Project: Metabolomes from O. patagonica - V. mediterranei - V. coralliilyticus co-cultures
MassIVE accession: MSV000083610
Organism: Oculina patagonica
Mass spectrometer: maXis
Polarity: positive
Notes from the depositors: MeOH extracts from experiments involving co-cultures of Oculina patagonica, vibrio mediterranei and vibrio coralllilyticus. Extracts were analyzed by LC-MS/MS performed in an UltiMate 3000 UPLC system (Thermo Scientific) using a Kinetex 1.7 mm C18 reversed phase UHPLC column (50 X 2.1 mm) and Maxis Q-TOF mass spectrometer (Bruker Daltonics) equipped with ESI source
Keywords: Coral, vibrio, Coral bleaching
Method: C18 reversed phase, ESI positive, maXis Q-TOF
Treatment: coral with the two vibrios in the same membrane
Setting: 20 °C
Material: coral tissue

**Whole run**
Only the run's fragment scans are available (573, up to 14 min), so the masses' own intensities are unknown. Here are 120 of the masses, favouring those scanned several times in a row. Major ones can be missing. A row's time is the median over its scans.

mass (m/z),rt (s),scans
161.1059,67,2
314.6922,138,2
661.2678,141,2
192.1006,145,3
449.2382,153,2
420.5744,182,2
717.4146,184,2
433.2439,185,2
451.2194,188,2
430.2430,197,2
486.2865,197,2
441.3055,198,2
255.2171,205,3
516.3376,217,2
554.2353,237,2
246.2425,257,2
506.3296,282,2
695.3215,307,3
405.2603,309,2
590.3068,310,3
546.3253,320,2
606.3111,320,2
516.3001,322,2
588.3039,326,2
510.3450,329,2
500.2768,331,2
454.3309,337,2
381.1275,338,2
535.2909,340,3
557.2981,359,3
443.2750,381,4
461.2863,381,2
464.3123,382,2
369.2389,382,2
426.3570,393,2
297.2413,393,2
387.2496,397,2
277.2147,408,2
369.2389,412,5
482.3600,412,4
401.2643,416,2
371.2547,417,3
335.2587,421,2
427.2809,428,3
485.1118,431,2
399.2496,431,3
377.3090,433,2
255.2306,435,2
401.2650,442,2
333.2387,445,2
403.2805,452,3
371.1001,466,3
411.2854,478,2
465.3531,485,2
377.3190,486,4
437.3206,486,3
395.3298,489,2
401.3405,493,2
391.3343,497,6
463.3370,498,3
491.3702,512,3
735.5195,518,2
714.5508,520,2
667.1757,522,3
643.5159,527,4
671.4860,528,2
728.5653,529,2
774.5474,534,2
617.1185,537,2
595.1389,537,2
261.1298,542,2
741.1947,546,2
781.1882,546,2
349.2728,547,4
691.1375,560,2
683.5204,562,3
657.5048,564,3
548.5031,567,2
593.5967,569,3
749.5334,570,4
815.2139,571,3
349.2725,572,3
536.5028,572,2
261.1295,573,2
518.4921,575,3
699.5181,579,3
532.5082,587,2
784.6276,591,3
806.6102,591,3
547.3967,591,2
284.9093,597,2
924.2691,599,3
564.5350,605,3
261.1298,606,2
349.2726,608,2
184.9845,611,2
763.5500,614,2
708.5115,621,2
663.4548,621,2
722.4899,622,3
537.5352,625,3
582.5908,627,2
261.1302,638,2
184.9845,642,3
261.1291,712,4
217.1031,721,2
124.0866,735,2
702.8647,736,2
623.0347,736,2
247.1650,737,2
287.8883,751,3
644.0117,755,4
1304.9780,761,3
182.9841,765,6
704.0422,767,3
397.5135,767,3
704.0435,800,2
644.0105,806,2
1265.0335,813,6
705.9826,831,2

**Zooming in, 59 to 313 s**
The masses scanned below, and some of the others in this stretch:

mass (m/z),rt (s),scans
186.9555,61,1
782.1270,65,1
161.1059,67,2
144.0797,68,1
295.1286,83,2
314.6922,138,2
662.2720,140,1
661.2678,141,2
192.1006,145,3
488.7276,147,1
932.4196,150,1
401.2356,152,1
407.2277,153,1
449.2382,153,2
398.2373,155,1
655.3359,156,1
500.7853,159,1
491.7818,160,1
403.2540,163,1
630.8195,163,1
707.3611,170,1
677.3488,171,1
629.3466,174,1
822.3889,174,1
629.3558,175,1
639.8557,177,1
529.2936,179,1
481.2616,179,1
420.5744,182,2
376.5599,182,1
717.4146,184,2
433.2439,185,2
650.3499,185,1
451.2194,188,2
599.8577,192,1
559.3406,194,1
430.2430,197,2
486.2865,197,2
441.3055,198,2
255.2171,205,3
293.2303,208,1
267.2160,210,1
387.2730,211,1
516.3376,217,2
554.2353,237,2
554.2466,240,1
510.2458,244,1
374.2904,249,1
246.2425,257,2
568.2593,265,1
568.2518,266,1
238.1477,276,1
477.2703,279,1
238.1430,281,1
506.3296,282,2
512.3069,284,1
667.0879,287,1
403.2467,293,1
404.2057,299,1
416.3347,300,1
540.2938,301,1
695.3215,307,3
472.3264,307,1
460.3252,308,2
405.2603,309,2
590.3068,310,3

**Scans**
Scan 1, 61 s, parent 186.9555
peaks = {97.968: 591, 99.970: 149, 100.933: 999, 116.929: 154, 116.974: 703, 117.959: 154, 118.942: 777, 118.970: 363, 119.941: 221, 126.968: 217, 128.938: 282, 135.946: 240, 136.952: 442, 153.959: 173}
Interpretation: Likely inorganic or metal-containing ion. This scan alone may not settle the call. (p = 0.77)

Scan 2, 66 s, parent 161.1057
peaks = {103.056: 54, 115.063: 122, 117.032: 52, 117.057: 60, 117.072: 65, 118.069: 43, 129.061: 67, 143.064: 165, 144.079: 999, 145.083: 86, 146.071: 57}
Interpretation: Ion formula probably C10H13N2+. This scan alone may not settle the call.

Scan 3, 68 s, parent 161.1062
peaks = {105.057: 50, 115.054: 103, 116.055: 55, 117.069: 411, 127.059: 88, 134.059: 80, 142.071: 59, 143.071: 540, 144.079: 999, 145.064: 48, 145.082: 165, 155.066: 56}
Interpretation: Composition C10H13N2+; not identified further. This scan alone may not settle the call.

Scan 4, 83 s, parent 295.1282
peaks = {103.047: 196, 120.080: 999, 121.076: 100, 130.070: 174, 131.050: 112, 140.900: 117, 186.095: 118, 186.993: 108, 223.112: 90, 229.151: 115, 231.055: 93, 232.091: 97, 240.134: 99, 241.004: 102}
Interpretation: Likely Glutamylphenylalanine, NC(CCC(=O)NC(Cc1ccccc1)C(=O)O)C(=O)O (C14H18N2O5, [M+H]+). (p = 0.84).
Structure candidates for C14H18N2O5 [M+H]+, most likely first: Glutamylphenylalanine, NC(CCC(=O)NC(Cc1ccccc1)C(=O)O)C(=O)O 0.84; none of these 0.16
Fragment ions: 120.080 C8H10N+ phenylalanine immonium; 121.076 C7H9N2+; 131.050 C9H7O+

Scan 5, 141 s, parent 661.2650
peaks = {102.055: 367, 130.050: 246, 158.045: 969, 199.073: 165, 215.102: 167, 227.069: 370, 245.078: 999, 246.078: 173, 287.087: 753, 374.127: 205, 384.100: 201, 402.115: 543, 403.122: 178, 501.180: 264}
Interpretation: Small ions: 130.050 C5H8NO3+, 102.055 C4H8NO2+. Formula: undetermined. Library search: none.

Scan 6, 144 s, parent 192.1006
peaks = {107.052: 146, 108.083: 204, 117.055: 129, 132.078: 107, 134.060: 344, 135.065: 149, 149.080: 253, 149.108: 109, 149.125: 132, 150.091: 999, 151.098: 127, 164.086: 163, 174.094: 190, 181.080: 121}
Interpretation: Neutral losses: C2H2O to 150.091. Small ions: 117.055 C5H9O3+. Ranked ion formulas (unconfirmed): C11H14NO2+ 0.21. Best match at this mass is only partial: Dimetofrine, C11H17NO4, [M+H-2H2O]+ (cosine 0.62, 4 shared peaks).

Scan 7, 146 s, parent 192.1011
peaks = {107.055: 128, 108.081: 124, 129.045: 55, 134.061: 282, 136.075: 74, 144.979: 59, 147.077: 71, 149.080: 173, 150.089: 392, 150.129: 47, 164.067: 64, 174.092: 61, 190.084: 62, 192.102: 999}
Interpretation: Composition C11H14NO2+; not identified further.

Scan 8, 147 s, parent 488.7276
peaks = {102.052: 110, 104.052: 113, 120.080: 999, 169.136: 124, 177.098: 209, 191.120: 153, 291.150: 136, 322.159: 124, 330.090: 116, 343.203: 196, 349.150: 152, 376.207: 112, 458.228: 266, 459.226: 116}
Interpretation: Formula: undetermined. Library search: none.

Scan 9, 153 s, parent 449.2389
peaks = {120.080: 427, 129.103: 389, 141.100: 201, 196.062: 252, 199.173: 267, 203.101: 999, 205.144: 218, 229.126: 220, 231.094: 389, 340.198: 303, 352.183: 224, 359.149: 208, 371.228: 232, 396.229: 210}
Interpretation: Composition C22H33N4O6+; not identified further. This scan alone may not settle the call.

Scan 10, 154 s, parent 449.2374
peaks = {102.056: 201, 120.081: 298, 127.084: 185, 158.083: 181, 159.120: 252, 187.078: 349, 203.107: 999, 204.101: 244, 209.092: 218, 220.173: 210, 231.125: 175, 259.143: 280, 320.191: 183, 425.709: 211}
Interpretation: C22H33N4O6+; most likely C22H32N4O6 as [M+H]+. No structure assigned. This scan alone may not settle the call. (p = 0.88).
Structure candidates for C22H32N4O6 [M+H]+, most likely first: CCC(C)C(NC(=O)CN)C(=O)N1CCCC1C(=O)NC(Cc1ccc(O)cc1)C(=O)O (in silico) 0.14; none of these 0.86
Fragment ions: 102.056 C4H8NO2+; 120.081 C8H10N+; 203.107 C13H15O2+; 204.101 C12H14NO2+; 209.092 C10H13N2O3+; 231.125 C12H15N4O+; 259.143 C15H19N2O2+

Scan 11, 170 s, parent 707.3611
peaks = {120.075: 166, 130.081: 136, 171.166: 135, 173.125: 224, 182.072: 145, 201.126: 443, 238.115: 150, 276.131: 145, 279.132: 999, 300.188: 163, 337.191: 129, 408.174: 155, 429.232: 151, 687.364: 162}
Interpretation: Best formula C40H47FN8OS as [M+H]+; not identified further.
Fragment ions: 238.115 C7H17FN5OS+; 279.132 C15H20FN2S+; 687.364 C40H47N8OS+ (HF lost)

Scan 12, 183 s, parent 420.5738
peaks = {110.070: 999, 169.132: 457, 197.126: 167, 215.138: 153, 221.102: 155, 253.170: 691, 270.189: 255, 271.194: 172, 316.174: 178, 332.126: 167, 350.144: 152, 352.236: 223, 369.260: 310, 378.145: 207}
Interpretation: Formula: undetermined. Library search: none.

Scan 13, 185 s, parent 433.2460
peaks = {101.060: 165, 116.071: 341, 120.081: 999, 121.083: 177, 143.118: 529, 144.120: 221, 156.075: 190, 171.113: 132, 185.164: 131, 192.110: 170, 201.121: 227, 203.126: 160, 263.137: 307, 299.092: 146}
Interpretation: Small ions: 120.081 C8H10N+, 116.071 C5H10NO2+. Possible markers: 120.081 (phenylalanine immonium). Formula: undetermined. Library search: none.

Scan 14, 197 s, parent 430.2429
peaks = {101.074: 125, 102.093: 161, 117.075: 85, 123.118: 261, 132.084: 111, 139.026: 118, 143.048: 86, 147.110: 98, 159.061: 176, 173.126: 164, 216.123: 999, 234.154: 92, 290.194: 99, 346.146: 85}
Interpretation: Likely COC(=O)CCC(=O)OCCN1C(C)(C)CC(OC(=O)CCC(=O)OC)CC1(C)C (C21H35NO8, [M+H]+). This scan alone may not settle the call. (p = 0.73).
Structure candidates for C21H35NO8 [M+H]+, most likely first: COC(=O)CCC(=O)OCCN1C(C)(C)CC(OC(=O)CCC(=O)OC)CC1(C)C 0.73; none of these 0.27
Fragment ions: 102.093 C5H12NO+; 123.118 C9H15+; 216.123 C10H18NO4+

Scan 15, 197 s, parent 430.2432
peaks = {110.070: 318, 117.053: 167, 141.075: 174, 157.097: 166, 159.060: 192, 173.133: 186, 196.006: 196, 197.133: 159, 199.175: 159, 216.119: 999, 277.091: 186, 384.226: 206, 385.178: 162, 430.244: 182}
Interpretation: Composition C21H36NO8+; not identified further. This scan alone may not settle the call. Much of the strong signal is not assigned to this ion.

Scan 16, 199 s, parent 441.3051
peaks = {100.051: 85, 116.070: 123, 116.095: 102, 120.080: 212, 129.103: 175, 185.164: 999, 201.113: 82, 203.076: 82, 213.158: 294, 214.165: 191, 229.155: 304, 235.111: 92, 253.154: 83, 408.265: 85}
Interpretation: Small ions: 129.103 C6H13N2O+, 116.070 C5H10NO2+. Formula: undetermined. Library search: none.

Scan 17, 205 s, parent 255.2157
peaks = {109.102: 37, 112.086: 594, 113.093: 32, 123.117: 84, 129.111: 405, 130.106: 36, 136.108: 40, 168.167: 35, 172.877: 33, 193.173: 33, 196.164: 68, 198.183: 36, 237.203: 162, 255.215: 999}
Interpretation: Small ions: 123.117 C9H15+, 109.102 C8H13+. Formula: undetermined. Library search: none.

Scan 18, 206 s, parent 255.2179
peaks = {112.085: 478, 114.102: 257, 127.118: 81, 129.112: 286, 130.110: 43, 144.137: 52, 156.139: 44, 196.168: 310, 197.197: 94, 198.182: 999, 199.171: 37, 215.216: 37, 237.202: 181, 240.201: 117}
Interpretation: Composition C13H27N4O+; not identified further. This scan alone may not settle the call.

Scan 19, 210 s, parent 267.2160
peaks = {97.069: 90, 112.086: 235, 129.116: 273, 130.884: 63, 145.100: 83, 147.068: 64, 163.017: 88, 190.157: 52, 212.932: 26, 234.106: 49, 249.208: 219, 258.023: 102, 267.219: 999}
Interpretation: Ranked ion formulas (unconfirmed): C14H27N4O+ 0.54. The first would be C14H26N4O as [M+H]+. Under C14H27N4O+: assigned ions: 249.208 C14H25N4+, 145.100 C11H13+, 112.086 C5H10N3+. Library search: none.

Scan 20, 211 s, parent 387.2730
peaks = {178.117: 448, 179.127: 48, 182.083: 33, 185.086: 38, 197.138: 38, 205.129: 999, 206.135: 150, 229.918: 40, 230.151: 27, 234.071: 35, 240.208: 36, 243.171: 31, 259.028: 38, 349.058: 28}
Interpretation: Ion formula probably C20H36N4NaO2+. This scan alone may not settle the call. Much of the strong signal is not assigned to this ion.

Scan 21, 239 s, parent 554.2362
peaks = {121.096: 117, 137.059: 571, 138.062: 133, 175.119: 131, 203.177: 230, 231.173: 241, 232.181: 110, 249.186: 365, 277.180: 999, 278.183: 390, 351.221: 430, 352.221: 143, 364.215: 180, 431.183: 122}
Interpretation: Small ions: 121.096 C4H13N2O2+. Formula: undetermined. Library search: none.

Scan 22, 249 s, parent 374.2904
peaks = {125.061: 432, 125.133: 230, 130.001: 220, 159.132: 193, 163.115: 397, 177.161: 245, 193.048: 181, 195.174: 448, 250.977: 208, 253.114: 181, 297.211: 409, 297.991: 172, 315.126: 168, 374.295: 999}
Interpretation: Small ions: 125.133 C9H17+, 125.061 C7H9O2+. Formula: undetermined. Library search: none.

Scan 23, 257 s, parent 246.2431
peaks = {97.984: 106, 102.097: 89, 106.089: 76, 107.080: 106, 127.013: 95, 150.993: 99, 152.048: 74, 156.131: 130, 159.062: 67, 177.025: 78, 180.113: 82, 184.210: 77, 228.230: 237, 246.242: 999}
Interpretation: Composition C14H32NO2+; not identified further.

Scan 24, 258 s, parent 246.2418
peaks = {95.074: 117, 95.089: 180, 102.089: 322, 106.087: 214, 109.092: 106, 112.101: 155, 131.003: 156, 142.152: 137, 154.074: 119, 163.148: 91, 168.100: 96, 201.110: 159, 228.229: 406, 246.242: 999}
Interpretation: Composition C14H32NO2+; not identified further. This scan alone may not settle the call.

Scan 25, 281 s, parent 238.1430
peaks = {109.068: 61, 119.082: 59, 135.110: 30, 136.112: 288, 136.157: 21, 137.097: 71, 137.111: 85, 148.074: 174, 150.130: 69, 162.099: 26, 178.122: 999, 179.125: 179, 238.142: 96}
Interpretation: C13H20NO3+; most likely C13H19NO3 as [M+H]+. No structure assigned. This scan alone may not settle the call. (p = 0.83).
Fragment ions: 136.112 C9H14N+; 137.097 C9H13O+; 178.122 C11H16NO+ (C2H4O2 lost); 238.142 C13H20NO3+ (precursor)

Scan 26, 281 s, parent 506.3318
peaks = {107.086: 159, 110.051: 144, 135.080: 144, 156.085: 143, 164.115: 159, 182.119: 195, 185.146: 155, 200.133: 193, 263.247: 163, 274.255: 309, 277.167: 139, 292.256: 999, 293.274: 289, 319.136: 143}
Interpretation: Small ions: 107.086 C8H11+. Formula: undetermined. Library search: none.

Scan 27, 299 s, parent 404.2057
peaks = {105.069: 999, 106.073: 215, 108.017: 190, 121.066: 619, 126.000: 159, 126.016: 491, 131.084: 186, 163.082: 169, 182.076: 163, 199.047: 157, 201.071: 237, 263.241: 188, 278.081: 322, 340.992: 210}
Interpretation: Ion formula probably C22H30NO6+.

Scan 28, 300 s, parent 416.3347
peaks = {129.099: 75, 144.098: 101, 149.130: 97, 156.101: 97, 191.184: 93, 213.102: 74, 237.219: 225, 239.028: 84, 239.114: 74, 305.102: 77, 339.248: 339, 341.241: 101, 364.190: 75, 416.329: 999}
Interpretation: Formula: undetermined. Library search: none.

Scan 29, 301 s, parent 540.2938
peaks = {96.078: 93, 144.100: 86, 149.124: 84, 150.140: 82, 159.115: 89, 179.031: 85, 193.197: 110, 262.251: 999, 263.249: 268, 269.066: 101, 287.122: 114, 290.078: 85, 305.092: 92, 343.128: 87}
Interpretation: Formula: undetermined. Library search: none.

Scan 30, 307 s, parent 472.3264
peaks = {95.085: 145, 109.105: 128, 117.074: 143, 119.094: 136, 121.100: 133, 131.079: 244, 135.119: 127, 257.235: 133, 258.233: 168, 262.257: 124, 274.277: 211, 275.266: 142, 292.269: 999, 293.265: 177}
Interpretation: Ion formula probably C25H46NO7+.

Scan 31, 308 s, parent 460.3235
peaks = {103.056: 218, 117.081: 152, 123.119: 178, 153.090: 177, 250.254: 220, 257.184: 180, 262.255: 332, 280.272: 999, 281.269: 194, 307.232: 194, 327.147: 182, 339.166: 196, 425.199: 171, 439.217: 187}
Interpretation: Ion formula probably C24H46NO7+. This scan alone may not settle the call. Much of the strong signal is not assigned to this ion.

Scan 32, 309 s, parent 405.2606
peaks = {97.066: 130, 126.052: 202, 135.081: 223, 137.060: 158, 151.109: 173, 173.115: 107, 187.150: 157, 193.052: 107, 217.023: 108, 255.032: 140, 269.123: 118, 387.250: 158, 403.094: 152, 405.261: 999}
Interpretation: Ion formula probably C22H38NaO5+. This ion alone may not settle the call.

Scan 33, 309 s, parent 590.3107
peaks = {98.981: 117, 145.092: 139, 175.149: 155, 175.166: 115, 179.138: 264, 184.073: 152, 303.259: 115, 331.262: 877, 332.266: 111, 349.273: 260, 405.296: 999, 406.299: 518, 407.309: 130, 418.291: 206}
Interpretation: Ion formula probably C28H49NO10P+. (p = 0.63).
Fragment ions: 175.149 C13H19+; 184.073 C5H15NO4P+; 331.262 C22H35O2+; 349.273 C22H37O3+

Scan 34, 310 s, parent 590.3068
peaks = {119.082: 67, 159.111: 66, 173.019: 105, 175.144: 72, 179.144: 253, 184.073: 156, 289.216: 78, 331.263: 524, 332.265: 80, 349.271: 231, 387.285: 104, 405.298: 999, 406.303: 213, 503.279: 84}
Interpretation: Probably PS 22:3, C28H48NO10P, as [M+H]+. (p = 0.75).
Fragment ions: 179.144 C12H19O+; 184.073 C5H15NO4P+; 289.216 C19H29O2+; 331.263 C22H35O2+; 349.271 C22H37O3+; 405.298 C25H41O4+; 503.279 C25H44O8P+ (C3H5NO2 lost)

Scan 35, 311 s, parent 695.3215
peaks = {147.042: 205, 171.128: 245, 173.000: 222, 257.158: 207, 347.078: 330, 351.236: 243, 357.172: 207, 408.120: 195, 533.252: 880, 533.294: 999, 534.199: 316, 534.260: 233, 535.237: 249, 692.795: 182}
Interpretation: Ion formula probably C33H52NaO14+. This scan alone may not settle the call. (p = 0.78).
Fragment ions: 147.042 C7H8NaO2+; 347.078 C17H15O8+; 351.236 C17H35O7+; 357.172 C21H25O5+

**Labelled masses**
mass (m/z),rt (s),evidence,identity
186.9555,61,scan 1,probably an inorganic or metal-containing ion
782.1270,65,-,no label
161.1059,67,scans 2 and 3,tentatively C10H13N2+
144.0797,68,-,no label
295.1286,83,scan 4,"likely Glutamylphenylalanine, C14H18N2O5 [M+H]+"
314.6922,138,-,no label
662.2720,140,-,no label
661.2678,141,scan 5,no label
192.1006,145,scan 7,probably C11H14NO2+
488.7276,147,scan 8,no label
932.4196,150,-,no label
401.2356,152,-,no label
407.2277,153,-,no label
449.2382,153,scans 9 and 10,probably C22H32N4O6 [M+H]+
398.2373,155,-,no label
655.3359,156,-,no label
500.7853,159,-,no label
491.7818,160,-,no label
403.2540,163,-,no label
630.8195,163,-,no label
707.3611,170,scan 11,probably C40H47FN8OS [M+H]+
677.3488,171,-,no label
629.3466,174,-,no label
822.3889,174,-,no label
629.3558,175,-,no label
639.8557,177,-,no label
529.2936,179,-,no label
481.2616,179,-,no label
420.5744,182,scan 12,no label
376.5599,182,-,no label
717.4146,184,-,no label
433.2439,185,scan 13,no label
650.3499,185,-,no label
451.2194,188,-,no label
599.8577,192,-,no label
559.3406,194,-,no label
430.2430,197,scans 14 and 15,"likely COC(=O)CCC(=O)OCCN1C(C)(C)CC(OC(=O)CCC(=O)OC)CC1(C)C, C21H35NO8 [M+H]+, usually a lab contaminant"
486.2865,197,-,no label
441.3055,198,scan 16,no label
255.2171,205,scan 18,probably C13H27N4O+
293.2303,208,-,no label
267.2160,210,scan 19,no label
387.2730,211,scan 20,tentatively C20H36N4NaO2+ (the spectrum may be mixed)
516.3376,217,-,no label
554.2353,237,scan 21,no label
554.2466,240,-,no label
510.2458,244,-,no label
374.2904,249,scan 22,no label
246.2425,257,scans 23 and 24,probably C14H32NO2+
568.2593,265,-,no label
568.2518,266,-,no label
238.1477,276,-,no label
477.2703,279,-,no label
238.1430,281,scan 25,probably C13H19NO3 [M+H]+
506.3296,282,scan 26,no label
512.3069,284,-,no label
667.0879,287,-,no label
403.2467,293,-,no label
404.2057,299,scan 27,tentatively C22H30NO6+
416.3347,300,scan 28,no label
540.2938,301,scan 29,no label
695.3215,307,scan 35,tentatively C33H52NaO14+
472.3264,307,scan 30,tentatively C25H46NO7+
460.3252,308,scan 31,tentatively C24H46NO7+ (the spectrum may be mixed)
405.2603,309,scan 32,tentatively C22H38NaO5+
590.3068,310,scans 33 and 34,"likely PS 22:3, C28H48NO10P [M+H]+"